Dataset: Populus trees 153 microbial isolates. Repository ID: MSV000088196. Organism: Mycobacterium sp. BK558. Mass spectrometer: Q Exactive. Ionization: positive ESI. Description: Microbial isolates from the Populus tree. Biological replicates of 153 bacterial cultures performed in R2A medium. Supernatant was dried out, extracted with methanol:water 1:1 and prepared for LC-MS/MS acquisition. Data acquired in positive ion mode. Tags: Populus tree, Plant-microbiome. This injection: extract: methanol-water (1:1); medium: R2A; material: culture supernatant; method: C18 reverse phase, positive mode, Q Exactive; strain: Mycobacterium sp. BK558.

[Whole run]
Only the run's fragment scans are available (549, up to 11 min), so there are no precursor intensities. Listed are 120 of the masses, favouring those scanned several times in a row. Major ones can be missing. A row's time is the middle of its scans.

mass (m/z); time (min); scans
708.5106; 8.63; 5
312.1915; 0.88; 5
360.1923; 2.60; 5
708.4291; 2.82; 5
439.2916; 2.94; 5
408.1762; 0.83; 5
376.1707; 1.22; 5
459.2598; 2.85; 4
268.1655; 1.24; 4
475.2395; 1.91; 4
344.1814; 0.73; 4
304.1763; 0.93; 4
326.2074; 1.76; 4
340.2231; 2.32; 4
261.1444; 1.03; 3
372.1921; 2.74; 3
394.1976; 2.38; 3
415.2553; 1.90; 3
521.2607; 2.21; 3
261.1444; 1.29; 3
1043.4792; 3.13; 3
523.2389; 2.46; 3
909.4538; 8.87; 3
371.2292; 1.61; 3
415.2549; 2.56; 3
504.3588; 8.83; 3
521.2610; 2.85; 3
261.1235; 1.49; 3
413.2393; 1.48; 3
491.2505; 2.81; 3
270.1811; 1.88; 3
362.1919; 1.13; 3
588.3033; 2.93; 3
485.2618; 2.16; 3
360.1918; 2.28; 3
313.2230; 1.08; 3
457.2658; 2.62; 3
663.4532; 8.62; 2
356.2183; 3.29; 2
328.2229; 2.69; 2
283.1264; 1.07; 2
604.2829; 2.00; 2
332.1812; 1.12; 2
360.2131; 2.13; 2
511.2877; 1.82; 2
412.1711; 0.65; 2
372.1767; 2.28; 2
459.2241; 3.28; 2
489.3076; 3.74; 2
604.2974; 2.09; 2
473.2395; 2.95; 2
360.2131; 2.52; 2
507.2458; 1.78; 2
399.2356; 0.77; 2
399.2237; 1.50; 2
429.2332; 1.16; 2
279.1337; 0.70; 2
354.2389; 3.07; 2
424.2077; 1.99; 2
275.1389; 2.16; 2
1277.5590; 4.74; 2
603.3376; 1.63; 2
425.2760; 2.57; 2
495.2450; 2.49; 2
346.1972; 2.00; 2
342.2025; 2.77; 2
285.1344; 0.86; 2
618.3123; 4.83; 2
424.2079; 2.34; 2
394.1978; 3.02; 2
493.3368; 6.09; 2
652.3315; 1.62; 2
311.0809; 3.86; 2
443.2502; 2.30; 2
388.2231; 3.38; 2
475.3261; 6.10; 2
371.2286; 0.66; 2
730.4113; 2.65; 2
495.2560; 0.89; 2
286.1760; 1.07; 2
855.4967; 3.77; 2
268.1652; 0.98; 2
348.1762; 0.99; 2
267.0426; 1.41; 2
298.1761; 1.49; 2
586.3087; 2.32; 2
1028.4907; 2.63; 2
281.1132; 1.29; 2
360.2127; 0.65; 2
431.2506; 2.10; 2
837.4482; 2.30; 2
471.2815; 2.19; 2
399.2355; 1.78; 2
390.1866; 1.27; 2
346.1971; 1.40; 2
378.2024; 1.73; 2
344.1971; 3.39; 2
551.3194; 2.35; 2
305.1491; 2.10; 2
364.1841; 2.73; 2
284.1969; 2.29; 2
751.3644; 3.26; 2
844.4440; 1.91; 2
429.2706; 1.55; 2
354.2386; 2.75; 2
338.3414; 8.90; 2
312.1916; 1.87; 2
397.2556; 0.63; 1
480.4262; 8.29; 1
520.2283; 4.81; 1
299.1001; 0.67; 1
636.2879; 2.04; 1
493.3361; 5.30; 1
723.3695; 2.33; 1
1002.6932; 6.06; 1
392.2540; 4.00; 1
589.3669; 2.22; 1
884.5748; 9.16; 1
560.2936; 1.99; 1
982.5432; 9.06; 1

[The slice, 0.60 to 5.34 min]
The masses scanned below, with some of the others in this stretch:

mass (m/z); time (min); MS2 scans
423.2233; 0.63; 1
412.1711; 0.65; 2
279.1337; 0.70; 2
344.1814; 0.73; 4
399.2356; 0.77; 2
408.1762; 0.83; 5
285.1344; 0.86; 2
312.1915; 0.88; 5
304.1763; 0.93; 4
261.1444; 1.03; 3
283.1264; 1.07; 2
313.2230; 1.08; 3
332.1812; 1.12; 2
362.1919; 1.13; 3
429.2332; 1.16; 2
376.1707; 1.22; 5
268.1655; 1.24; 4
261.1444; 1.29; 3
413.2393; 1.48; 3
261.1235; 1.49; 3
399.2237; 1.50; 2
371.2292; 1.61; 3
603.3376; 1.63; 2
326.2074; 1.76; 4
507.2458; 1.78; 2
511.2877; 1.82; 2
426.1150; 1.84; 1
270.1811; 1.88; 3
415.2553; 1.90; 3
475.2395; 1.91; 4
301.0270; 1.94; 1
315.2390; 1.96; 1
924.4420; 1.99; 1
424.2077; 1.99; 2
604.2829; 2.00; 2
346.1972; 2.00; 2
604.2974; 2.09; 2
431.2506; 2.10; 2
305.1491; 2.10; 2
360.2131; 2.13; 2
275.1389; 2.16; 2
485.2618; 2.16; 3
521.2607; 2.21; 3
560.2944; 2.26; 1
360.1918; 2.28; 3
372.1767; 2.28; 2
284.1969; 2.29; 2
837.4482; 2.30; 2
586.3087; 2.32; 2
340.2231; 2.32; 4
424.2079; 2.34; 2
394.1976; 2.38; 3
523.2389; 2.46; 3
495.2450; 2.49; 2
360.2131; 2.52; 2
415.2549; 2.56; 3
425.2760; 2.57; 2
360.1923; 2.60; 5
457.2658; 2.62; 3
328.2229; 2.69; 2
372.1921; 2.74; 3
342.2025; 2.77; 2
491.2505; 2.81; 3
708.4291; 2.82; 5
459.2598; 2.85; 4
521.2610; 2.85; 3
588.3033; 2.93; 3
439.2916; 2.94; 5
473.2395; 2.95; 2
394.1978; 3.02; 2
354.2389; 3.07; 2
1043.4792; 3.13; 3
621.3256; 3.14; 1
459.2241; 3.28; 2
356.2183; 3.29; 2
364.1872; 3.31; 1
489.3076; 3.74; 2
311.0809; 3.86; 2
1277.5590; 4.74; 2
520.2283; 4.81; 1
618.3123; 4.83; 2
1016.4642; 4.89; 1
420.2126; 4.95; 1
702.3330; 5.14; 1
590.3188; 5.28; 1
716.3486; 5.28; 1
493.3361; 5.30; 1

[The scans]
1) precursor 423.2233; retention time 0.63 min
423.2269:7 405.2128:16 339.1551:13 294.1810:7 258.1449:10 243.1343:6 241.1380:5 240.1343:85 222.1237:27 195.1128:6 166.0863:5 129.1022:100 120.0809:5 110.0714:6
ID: [M+H]+ of C20H30N4O6; a weak lead is Glu-Lys-Phe, NCCCCC(NC(=O)C(N)CCC(=O)O)C(=O)NC(Cc1ccccc1)C(=O)O or something close to it.
Annotated peaks: 110.0714: C5H8N3+; 120.0809: C8H10N+; 129.1022: C6H13N2O+; 166.0863: C9H12NO2+; 195.1128: C10H15N2O2+; 222.1237: C11H16N3O2+; 240.1343: C11H18N3O3+; 243.1343: C11H19N2O4+; 258.1449: C11H20N3O4+; 294.1810: C15H24N3O3+; 339.1551: C16H23N2O6+ (loss of C4H8N2); 405.2128: C20H29N4O5+ (loss of H2O); 423.2269: C20H31N4O6+ precursor

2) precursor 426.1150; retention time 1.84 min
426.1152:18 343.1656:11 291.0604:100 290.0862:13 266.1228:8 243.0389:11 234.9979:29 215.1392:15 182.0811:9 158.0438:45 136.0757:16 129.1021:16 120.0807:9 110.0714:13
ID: C14H22N5NaO7P+; most likely C14H22N5O7P as [M+Na]+. No structure assigned.
Annotated peaks: 110.0714: C5H8N3+; 120.0807: C8H10N+; 129.1021: C6H13N2O+; 158.0438: C5H5N5Na+; 243.0389: C8H13NaO5P+; 426.1152: C14H22N5NaO7P+ precursor

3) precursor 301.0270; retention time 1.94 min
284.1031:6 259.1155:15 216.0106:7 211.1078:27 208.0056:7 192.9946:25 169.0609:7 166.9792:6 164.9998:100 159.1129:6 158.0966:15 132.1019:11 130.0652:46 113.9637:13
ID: Reads as iron adduct ion (FeC13H13N2O3+).

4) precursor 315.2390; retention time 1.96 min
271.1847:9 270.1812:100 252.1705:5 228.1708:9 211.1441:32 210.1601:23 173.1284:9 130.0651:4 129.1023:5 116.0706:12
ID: Precursor loses C2H7N to 270.1812. Candidate ion formulas, none certain: C15H31N4O3+, score 0.60. Top candidate: [M+H]+ of C15H30N4O3. If C15H31N4O3+: peaks explained: 270.1812 C13H24N3O3+, 252.1705 C13H22N3O2+, 228.1708 C11H22N3O2+, 211.1441 C11H19N2O2+, 210.1601 C11H20N3O+, 173.1284 C8H17N2O2+, 130.0651 C9H8N+, 129.1023 C6H13N2O+, 116.0706 C5H10NO2+. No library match.

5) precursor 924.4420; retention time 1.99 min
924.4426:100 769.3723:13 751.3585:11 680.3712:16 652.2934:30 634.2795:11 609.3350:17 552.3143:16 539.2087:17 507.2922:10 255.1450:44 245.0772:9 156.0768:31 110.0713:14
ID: Small ions: 156.0768 C6H10N3O2+, 110.0713 C5H8N3+. No formula scored well. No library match.

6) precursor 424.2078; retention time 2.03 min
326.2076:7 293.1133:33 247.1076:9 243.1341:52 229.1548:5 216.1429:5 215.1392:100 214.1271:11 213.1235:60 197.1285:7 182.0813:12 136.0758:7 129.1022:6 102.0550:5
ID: [M+H]+ of C20H29N3O7; a weak lead is Ile-Tyr-Glu, CCC(C)C(N)C(=O)NC(Cc1ccc(O)cc1)C(=O)NC(CCC(=O)O)C(=O)O or something close to it.
Annotated peaks: 102.0550: C4H8NO2+; 129.1022: C6H13N2O+; 136.0758: C8H10NO+; 182.0813: C9H12NO3+; 197.1285: C10H17N2O2+; 213.1235: C10H17N2O3+; 215.1392: C10H19N2O3+; 229.1548: C11H21N2O3+; 243.1341: C11H19N2O4+; 247.1076: C13H15N2O3+; 293.1133: C14H17N2O5+; 326.2076: C16H28N3O4+ (loss of C4H2O3)

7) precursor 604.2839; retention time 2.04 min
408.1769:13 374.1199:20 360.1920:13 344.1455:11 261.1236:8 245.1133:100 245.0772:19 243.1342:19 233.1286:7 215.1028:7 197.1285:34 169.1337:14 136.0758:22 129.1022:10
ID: Tentative composition C25H42N5O12+. This scan alone may not settle the call.
Annotated peaks: 129.1022: C6H13N2O+; 136.0758: C8H10NO+; 169.1337: C9H17N2O+; 197.1285: C10H17N2O2+; 215.1028: C9H15N2O4+; 233.1286: C13H17N2O2+; 243.1342: C11H19N2O4+; 245.0772: C9H13N2O6+; 245.1133: C10H17N2O5+; 261.1236: C14H17N2O3+; 344.1455: C14H22N3O7+; 360.1920: C19H26N3O4+; 374.1199: C14H20N3O9+; 408.1769: C19H26N3O7+

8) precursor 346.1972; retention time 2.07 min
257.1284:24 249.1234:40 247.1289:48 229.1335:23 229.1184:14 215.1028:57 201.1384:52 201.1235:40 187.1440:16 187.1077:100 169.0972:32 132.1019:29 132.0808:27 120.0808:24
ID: [M+H]+ of C15H27N3O6; a weak lead is Ile-Asp-Val, CCC(C)C(N)C(=O)NC(CC(=O)O)C(=O)NC(C(=O)O)C(C)C or something close to it.
Annotated peaks: 120.0808: C8H10N+; 132.0808: C9H10N+; 132.1019: C6H14NO2+; 169.0972: C8H13N2O2+; 187.1077: C8H15N2O3+; 187.1440: C9H19N2O2+; 201.1235: C9H17N2O3+; 201.1384: C13H17N2+; 215.1028: C9H15N2O4+; 229.1184: C10H17N2O4+; 229.1335: C14H17N2O+; 247.1289: C10H19N2O5+ (loss of C5H9NO); 249.1234: C13H17N2O3+; 257.1284: C15H17N2O2+

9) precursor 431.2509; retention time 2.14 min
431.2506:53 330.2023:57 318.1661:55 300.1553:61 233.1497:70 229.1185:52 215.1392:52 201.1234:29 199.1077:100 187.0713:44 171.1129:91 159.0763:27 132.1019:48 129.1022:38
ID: C19H35N4O7+; most likely C19H34N4O7 as [M+H]+. No structure assigned.
Annotated peaks: 129.1022: C6H13N2O+; 132.1019: C6H14NO2+; 159.0763: C6H11N2O3+; 171.1129: C8H15N2O2+; 187.0713: C7H11N2O4+; 199.1077: C9H15N2O3+; 201.1234: C9H17N2O3+; 215.1392: C10H19N2O3+; 229.1185: C10H17N2O4+; 233.1497: C10H21N2O4+; 300.1553: C13H22N3O5+; 318.1661: C13H24N3O6+; 330.2023: C15H28N3O5+; 431.2506: C19H35N4O7+ precursor

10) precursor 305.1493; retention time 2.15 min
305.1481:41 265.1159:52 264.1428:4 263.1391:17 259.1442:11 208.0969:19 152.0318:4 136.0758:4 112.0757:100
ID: C16H21N2O4+; most likely C16H20N2O4 as [M+H]+. No structure assigned.
Possible structures for C16H20N2O4 [M+H]+ (probability): CC(=O)N1CCCC1C(=O)NC(Cc1ccccc1)C(=O)O 0.22; something else 0.78
Annotated peaks: 112.0757: C6H10NO+; 136.0758: C8H10NO+; 208.0969: C11H14NO3+ (loss of C5H7NO); 259.1442: C15H19N2O2+ (loss of CH2O2); 263.1391: C14H19N2O3+ (loss of C2H2O); 305.1481: C16H21N2O4+ precursor

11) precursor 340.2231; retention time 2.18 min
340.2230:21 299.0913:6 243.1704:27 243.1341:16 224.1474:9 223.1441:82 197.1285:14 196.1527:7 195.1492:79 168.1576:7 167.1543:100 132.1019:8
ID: Tentative composition C17H30N3O4+.
Annotated peaks: 132.1019: C6H14NO2+; 167.1543: C10H19N2+; 195.1492: C11H19N2O+; 197.1285: C10H17N2O2+; 223.1441: C12H19N2O2+; 243.1341: C11H19N2O4+ (loss of C6H11N); 243.1704: C12H23N2O3+ (loss of C5H7NO); 340.2230: C17H30N3O4+ precursor

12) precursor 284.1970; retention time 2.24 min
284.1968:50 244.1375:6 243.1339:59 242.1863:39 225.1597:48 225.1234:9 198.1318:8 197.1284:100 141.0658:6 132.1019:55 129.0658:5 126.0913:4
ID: Tentative composition C14H26N3O3+. Possibly formed in the source.
Annotated peaks: 126.0913: C7H12NO+; 129.0658: C5H9N2O2+; 132.1019: C6H14NO2+; 141.0658: C6H9N2O2+; 197.1284: C10H17N2O2+ (loss of C4H9NO); 225.1234: C11H17N2O3+ (loss of C3H9N); 225.1597: C12H21N2O2+ (loss of C2H5NO); 242.1863: C12H24N3O2+ (loss of C2H2O); 284.1968: C14H26N3O3+ precursor

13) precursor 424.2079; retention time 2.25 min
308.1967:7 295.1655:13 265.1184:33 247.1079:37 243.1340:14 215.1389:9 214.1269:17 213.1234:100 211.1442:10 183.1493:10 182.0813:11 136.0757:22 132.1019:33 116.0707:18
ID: [M+H]+ of C20H29N3O7; a weak lead is Glu-Tyr-Leu, CC(C)CC(NC(=O)C(Cc1ccc(O)cc1)NC(=O)C(N)CCC(=O)O)C(=O)O or something close to it.
Annotated peaks: 116.0707: C5H10NO2+; 132.1019: C6H14NO2+; 136.0757: C8H10NO+; 182.0813: C9H12NO3+; 183.1493: C10H19N2O+; 211.1442: C11H19N2O2+; 213.1234: C10H17N2O3+; 215.1389: C10H19N2O3+; 243.1340: C11H19N2O4+; 247.1079: C13H15N2O3+; 265.1184: C13H17N2O4+; 295.1655: C15H23N2O4+; 308.1967: C16H26N3O3+

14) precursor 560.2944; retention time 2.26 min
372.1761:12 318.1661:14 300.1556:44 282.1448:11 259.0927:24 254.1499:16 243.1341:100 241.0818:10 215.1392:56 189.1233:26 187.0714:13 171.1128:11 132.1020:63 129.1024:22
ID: C24H42N5O10+; most likely C24H41N5O10 as [M+H]+. No structure assigned.
Annotated peaks: 129.1024: C6H13N2O+; 132.1020: C6H14NO2+; 171.1128: C8H15N2O2+; 187.0714: C7H11N2O4+; 189.1233: C8H17N2O3+; 215.1392: C10H19N2O3+; 241.0818: C10H13N2O5+; 243.1341: C11H19N2O4+; 254.1499: C12H20N3O3+; 259.0927: C10H15N2O6+; 282.1448: C13H20N3O4+; 300.1556: C13H22N3O5+; 318.1661: C13H24N3O6+; 372.1761: C16H26N3O7+

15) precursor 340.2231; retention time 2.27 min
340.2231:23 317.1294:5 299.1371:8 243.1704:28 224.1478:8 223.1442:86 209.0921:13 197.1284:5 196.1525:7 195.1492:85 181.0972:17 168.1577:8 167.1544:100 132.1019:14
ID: Tentative composition C17H30N3O4+.
Annotated peaks: 132.1019: C6H14NO2+; 167.1544: C10H19N2+; 181.0972: C9H13N2O2+; 195.1492: C11H19N2O+; 197.1284: C10H17N2O2+; 209.0921: C10H13N2O3+; 223.1442: C12H19N2O2+; 243.1704: C12H23N2O3+ (loss of C5H7NO); 340.2231: C17H30N3O4+ precursor

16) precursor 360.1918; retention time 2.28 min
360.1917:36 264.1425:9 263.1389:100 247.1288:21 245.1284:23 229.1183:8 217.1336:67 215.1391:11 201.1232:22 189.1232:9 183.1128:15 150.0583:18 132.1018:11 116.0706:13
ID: [M+H]+ of C19H25N3O4; a weak lead is Pro-Pro-Phe, O=C(O)C(Cc1ccccc1)NC(=O)C1CCCN1C(=O)C1CCCN1 or something close to it.
Annotated peaks: 116.0706: C5H10NO2+; 132.1018: C6H14NO2+; 183.1128: C9H15N2O2+; 189.1232: C8H17N2O3+; 201.1232: C9H17N2O3+; 215.1391: C10H19N2O3+; 217.1336: C13H17N2O+; 229.1183: C10H17N2O4+; 245.1284: C14H17N2O2+; 263.1389: C14H19N2O3+ (loss of C5H7NO); 360.1917: C19H26N3O4+ precursor

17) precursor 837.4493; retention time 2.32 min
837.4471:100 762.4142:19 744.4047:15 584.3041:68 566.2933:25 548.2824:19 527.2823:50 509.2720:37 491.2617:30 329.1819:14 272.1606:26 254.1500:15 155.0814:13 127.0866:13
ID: Tentative composition C42H61N8O10+. This ion alone may not settle the call.
Annotated peaks: 127.0866: C6H11N2O+; 155.0814: C7H11N2O2+; 254.1500: C12H20N3O3+; 272.1606: C12H22N3O4+; 509.2720: C23H37N6O7+; 527.2823: C23H39N6O8+; 548.2824: C25H38N7O7+; 566.2933: C25H40N7O8+; 584.3041: C25H42N7O9+; 744.4047: C37H56N6O10+•; 837.4471: C42H61N8O10+ precursor

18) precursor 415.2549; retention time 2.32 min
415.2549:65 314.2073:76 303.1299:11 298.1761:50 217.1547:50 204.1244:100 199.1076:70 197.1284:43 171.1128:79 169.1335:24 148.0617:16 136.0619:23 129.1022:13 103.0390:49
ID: C19H35N4O6+; most likely C19H34N4O6 as [M+H]+. No structure assigned.
Annotated peaks: 103.0390: C4H7O3+; 129.1022: C6H13N2O+; 169.1335: C9H17N2O+; 171.1128: C8H15N2O2+; 197.1284: C10H17N2O2+; 199.1076: C9H15N2O3+; 217.1547: C10H21N2O3+; 298.1761: C14H24N3O4+; 303.1299: C11H19N4O6+; 314.2073: C15H28N3O4+; 415.2549: C19H35N4O6+ precursor

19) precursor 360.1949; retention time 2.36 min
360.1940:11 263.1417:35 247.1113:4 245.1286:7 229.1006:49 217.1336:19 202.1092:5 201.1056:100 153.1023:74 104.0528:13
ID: C16H30N3O4S+; most likely C16H29N3O4S as [M+H]+. No structure assigned.
Annotated peaks: 104.0528: C4H10NS+; 153.1023: C8H13N2O+; 201.1056: C9H17N2OS+; 217.1336: C13H17N2O+; 229.1006: C10H17N2O2S+; 245.1286: C14H17N2O2+; 247.1113: C10H19N2O3S+; 263.1417: C11H23N2O3S+ (loss of C5H7NO); 360.1940: C16H30N3O4S+ precursor

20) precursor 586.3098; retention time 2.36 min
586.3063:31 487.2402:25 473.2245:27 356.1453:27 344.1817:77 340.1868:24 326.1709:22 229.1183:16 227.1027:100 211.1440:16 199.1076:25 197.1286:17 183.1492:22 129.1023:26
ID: C26H44N5O10+; most likely C26H43N5O10 as [M+H]+. No structure assigned.
Annotated peaks: 129.1023: C6H13N2O+; 183.1492: C10H19N2O+; 197.1286: C10H17N2O2+; 199.1076: C9H15N2O3+; 211.1440: C11H19N2O2+; 227.1027: C10H15N2O4+; 229.1183: C10H17N2O4+; 326.1709: C15H24N3O5+; 340.1868: C16H26N3O5+; 344.1817: C15H26N3O6+; 356.1453: C15H22N3O7+; 473.2245: C20H33N4O9+; 487.2402: C21H35N4O9+ (loss of C5H9NO); 586.3063: C26H44N5O10+ precursor

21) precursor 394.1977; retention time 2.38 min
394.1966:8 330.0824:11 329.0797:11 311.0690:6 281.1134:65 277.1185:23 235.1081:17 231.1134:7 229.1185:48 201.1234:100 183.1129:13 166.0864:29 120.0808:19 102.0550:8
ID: [M+H]+ of C19H27N3O6; probably Glu-Val-Phe, CC(C)C(NC(=O)C(N)CCC(=O)O)C(=O)NC(Cc1ccccc1)C(=O)O or a near isomer.
Annotated peaks: 102.0550: C4H8NO2+; 120.0808: C8H10N+; 166.0864: C9H12NO2+; 183.1129: C9H15N2O2+; 201.1234: C9H17N2O3+; 229.1185: C10H17N2O4+; 231.1134: C13H15N2O2+; 235.1081: C12H15N2O3+; 277.1185: C14H17N2O4+; 281.1134: C13H17N2O5+; 394.1966: C19H28N3O6+ precursor

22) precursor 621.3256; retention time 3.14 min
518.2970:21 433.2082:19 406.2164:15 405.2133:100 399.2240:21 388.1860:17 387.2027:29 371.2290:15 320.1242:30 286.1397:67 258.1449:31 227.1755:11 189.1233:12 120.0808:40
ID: C29H45N6O9+; most likely C29H44N6O9 as [M+H]+. No structure assigned.
Annotated peaks: 120.0808: C8H10N+; 189.1233: C8H17N2O3+; 227.1755: C12H23N2O2+; 258.1449: C11H20N3O4+; 286.1397: C12H20N3O5+; 320.1242: C15H18N3O5+; 399.2240: C18H31N4O6+; 433.2082: C21H29N4O6+; 518.2970: C26H40N5O6+

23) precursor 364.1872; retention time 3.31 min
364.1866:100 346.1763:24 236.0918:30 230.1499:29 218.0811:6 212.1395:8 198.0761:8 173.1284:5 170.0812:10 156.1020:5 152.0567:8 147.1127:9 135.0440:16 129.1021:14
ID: Composition C18H26N3O5+; not identified further.
Annotated peaks: 129.1021: C6H13N2O+; 135.0440: C8H7O2+; 147.1127: C6H15N2O2+; 156.1020: C8H14NO2+; 170.0812: C8H12NO3+; 173.1284: C8H17N2O2+; 198.0761: C9H12NO4+; 212.1395: C10H18N3O2+; 218.0811: C12H12NO3+; 230.1499: C10H20N3O3+; 236.0918: C12H14NO4+; 346.1763: C18H24N3O4+ (loss of H2O); 364.1866: C18H26N3O5+ precursor

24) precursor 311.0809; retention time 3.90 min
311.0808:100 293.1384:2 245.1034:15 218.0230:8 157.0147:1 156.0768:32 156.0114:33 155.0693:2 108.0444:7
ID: Neutral formula C12H14N4O4S ([M+H]+); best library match Sulfadimethoxine, SMILES COc1cc(NS(=O)(=O)c2ccc(N)cc2)nc(OC)n1.
Annotated peaks: 108.0444: C6H6NO+; 156.0114: C6H6NO2S+ (piece *S(=O)(=O)c1ccc(N)cc1); 156.0768: C6H10N3O2+ (piece *Nc1cc(OC)nc(OC)n1); 218.0230: C6H8N3O4S+ (piece *S(=O)(=O)Nc1cc(OC)nc(OC)n1); 245.1034: C12H13N4O2+ (loss of H2O2S); 311.0808: C12H15N4O4S+ precursor

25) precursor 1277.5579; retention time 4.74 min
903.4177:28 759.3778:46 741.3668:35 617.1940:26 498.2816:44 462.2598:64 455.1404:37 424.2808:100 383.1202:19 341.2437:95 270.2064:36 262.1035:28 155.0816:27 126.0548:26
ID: Small ions: 155.0816 C7H11N2O2+, 126.0548 C6H8NO2+. No formula scored well. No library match.

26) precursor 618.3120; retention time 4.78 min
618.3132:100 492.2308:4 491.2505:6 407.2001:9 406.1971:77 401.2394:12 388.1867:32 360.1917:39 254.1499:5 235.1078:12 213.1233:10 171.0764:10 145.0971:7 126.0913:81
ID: Small ions: 171.0764 C7H11N2O3+, 145.0971 C6H13N2O2+, 126.0913 C7H12NO+. No formula scored well. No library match.

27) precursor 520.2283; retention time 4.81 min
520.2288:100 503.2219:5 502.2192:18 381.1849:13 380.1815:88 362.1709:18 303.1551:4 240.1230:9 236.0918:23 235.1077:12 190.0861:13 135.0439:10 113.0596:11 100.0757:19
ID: C25H34N3O9+; most likely C25H33N3O9 as [M+H]+. No structure assigned. This scan alone may not settle the call.
Annotated peaks: 100.0757: C5H10NO+; 113.0596: C6H9O2+; 135.0439: C8H7O2+; 190.0861: C11H12NO2+; 235.1077: C12H15N2O3+; 236.0918: C12H14NO4+; 240.1230: C12H18NO4+; 303.1551: C13H23N2O6+; 362.1709: C18H24N3O5+; 380.1815: C18H26N3O6+; 502.2192: C25H32N3O8+ (loss of H2O); 520.2288: C25H34N3O9+ precursor

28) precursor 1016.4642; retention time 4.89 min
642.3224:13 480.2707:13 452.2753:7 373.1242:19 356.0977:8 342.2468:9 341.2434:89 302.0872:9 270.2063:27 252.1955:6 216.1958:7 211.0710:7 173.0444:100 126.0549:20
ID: Small ions: 126.0549 C6H8NO2+. No formula scored well. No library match.

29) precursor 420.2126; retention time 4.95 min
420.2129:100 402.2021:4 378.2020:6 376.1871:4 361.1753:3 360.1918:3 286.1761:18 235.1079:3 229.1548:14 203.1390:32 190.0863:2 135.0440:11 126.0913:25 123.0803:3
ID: Tentative composition C21H30N3O6+.
Annotated peaks: 123.0803: C8H11O+; 126.0913: C7H12NO+; 135.0440: C8H7O2+; 190.0863: C11H12NO2+; 203.1390: C9H19N2O3+; 229.1548: C11H21N2O3+; 235.1079: C12H15N2O3+; 286.1761: C13H24N3O4+; 360.1918: C19H26N3O4+ (loss of C2H4O2); 361.1753: C19H25N2O5+ (loss of C2H5NO); 376.1871: C19H26N3O5+ (loss of C2H4O); 378.2020: C19H28N3O5+ (loss of C2H2O); 402.2021: C21H28N3O5+ (loss of H2O); 420.2129: C21H30N3O6+ precursor

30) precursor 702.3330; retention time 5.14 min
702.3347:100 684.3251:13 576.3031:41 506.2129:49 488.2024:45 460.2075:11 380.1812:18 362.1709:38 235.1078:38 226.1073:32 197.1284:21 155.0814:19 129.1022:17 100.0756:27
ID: Small ions: 155.0814 C7H11N2O2+, 129.1022 C6H13N2O+, 100.0756 C5H10NO+. No formula scored well. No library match.

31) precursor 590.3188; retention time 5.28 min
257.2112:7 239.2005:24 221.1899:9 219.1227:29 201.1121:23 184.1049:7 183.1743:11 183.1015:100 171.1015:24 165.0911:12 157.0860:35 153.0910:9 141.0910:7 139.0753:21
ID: Small ions: 171.1015 C9H15O3+, 157.0860 C8H13O3+, 141.0910 C8H13O2+. Candidate ion formulas, none certain: C28H48NO12+, score 0.35. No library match.

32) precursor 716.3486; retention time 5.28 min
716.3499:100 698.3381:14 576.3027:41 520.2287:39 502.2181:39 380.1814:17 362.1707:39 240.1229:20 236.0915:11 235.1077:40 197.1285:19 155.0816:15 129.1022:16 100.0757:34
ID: Precursor loses H2O to 698.3381. Small ions: 155.0816 C7H11N2O2+, 129.1022 C6H13N2O+, 100.0757 C5H10NO+. Candidate ion formulas, none certain: C39H50N5O6S+, score 0.10. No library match.

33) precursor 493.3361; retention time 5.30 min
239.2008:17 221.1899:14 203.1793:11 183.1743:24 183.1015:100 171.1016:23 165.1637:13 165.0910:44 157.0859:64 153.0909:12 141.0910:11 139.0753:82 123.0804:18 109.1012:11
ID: Tentative composition C25H49O9+.
Annotated peaks: 109.1012: C8H13+; 123.0804: C8H11O+; 139.0753: C8H11O2+; 141.0910: C8H13O2+; 153.0909: C9H13O2+; 157.0859: C8H13O3+; 165.0910: C10H13O2+; 165.1637: C12H21+; 171.1016: C9H15O3+; 183.1015: C10H15O3+; 183.1743: C12H23O+; 203.1793: C15H23+; 221.1899: C15H25O+; 239.2008: C15H27O2+

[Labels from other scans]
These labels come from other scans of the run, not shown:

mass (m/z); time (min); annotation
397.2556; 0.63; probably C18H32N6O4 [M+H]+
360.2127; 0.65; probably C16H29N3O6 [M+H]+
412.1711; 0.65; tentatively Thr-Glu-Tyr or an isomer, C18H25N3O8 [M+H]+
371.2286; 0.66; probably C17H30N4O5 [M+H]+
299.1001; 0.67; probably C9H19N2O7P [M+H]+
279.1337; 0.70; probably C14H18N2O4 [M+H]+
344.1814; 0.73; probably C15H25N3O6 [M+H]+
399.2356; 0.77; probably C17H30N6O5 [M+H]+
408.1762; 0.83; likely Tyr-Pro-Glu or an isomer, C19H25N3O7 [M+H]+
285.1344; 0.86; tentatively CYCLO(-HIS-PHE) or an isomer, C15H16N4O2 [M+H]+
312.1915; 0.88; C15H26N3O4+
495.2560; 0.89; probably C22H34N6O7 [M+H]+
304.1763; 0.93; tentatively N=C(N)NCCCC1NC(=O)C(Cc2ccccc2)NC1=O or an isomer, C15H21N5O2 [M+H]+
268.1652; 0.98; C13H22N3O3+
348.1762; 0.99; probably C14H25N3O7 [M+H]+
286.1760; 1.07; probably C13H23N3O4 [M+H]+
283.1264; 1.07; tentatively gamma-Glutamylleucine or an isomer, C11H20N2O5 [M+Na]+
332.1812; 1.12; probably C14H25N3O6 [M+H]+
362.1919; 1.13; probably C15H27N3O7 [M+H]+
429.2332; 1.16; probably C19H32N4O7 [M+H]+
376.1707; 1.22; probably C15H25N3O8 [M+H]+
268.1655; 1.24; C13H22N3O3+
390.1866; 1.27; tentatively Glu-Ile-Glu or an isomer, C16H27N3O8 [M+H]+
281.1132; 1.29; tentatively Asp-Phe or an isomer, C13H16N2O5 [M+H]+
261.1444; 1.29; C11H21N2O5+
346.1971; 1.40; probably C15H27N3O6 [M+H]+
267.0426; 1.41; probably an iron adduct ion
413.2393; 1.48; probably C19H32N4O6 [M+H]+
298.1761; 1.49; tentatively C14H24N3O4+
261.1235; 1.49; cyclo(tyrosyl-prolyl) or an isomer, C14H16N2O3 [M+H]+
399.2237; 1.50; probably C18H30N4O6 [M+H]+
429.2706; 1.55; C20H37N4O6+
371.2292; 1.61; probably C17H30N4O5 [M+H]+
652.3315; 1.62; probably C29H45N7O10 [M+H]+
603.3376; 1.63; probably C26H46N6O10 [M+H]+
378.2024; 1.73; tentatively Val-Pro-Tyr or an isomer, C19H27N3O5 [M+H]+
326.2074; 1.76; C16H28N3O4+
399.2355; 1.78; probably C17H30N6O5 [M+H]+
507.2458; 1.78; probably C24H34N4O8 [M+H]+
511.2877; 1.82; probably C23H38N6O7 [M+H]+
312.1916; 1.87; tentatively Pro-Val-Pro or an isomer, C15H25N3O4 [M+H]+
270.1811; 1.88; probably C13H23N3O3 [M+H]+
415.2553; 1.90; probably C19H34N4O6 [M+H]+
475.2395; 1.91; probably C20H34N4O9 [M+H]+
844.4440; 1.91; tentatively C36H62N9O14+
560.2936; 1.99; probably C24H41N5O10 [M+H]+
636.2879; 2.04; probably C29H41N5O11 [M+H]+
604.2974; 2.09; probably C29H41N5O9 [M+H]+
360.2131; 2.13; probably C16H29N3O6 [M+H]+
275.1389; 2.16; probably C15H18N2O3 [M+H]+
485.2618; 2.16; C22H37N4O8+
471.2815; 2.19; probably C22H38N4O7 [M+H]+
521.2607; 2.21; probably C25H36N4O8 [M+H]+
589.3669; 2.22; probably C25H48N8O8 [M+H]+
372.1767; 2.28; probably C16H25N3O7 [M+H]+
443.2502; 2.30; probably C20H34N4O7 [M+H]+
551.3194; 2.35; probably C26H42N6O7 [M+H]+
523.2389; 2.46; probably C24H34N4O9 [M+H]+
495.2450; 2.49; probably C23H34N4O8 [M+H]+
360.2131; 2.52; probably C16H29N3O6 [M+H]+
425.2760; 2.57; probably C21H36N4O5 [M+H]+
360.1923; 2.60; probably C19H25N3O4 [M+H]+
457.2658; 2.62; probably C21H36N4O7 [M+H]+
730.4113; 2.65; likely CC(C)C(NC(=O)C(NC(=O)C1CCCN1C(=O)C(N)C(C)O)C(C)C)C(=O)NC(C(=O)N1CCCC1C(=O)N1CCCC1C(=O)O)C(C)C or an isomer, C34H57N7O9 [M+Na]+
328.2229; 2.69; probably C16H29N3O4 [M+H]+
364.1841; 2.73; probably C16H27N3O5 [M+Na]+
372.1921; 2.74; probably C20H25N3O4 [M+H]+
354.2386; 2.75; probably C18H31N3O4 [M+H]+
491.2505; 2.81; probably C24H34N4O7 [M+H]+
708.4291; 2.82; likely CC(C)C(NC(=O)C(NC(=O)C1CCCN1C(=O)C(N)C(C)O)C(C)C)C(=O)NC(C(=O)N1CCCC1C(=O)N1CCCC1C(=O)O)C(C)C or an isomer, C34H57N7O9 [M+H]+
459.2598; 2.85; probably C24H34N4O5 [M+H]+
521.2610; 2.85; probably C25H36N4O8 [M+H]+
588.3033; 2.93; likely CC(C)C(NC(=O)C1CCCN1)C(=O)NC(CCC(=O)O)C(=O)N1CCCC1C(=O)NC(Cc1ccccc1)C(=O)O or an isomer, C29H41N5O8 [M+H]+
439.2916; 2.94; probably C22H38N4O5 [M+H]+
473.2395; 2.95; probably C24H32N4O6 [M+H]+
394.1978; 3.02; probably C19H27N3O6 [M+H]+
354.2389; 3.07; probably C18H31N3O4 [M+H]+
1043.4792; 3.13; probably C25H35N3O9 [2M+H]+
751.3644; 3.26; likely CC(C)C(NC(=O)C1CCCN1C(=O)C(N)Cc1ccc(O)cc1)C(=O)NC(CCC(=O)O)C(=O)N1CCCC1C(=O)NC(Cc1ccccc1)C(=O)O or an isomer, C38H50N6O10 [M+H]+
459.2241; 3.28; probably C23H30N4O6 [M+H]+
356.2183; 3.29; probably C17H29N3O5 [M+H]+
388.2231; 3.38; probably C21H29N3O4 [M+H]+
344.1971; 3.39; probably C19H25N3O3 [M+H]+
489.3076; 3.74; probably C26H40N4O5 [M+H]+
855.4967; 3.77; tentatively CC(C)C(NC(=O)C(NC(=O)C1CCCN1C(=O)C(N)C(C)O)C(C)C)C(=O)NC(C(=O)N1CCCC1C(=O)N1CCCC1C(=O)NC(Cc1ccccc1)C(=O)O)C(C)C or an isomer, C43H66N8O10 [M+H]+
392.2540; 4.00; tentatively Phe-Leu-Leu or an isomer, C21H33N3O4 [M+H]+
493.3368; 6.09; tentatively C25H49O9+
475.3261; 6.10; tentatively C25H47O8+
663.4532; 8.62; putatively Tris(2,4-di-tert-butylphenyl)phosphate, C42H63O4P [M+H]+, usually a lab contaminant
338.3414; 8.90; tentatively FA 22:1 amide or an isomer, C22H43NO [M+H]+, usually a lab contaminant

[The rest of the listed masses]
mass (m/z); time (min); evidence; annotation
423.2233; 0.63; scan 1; tentatively Glu-Lys-Phe or an isomer, C20H30N4O6 [M+H]+
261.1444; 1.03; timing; probably [M+H]+ of the molecule that gives 283.1264 (tentatively gamma-Glutamylleucine or an isomer)
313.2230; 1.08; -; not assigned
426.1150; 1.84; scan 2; probably C14H22N5O7P [M+Na]+
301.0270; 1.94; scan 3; probably an iron adduct ion
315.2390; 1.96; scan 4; not assigned
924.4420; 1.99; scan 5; not assigned
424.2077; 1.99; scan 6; tentatively Ile-Tyr-Glu or an isomer, C20H29N3O7 [M+H]+
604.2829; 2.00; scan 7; tentatively C25H42N5O12+
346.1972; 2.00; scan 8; tentatively Ile-Asp-Val or an isomer, C15H27N3O6 [M+H]+
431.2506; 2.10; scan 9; probably C19H34N4O7 [M+H]+
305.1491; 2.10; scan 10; probably C16H20N2O4 [M+H]+
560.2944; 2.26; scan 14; probably C24H41N5O10 [M+H]+
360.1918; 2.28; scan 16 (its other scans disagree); tentatively Pro-Pro-Phe or an isomer, C19H25N3O4 [M+H]+
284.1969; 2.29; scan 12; tentatively C14H26N3O3+
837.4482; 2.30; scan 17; tentatively C42H61N8O10+
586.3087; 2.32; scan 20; probably C26H43N5O10 [M+H]+
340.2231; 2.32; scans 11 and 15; tentatively C17H30N3O4+
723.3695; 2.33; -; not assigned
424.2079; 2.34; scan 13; tentatively Glu-Tyr-Leu or an isomer, C20H29N3O7 [M+H]+
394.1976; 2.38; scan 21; likely Glu-Val-Phe or an isomer, C19H27N3O6 [M+H]+
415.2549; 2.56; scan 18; probably C19H34N4O6 [M+H]+
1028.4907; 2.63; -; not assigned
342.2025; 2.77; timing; probably [M+H]+ of the molecule that gives 364.1841 (C16H27N3O5)
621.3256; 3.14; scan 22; probably C29H44N6O9 [M+H]+
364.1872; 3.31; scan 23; C18H26N3O5+
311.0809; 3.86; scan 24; putatively Sulfadimethoxine, C12H14N4O4S [M+H]+, often an added standard
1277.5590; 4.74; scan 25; not assigned
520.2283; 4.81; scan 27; probably C25H33N3O9 [M+H]+
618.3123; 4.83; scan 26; not assigned
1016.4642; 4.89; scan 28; not assigned
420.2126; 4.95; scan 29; tentatively C21H30N3O6+
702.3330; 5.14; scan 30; not assigned
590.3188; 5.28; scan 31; not assigned
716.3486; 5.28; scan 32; not assigned
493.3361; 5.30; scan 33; tentatively C25H49O9+
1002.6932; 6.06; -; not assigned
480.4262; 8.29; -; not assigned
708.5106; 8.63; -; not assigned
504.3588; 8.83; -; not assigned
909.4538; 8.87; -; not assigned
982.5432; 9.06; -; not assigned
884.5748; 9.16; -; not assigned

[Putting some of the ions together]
- At 1.07 min, 2 masses probably come from one molecule, tentatively gamma-Glutamylleucine or an isomer (C11H20N2O5): 283.1264 [M+Na]+ and 261.1444 [M+H]+.
- At 2.73 min, 2 masses probably come from one molecule, C16H27N3O5: 364.1841 [M+Na]+ and 342.2025 [M+H]+.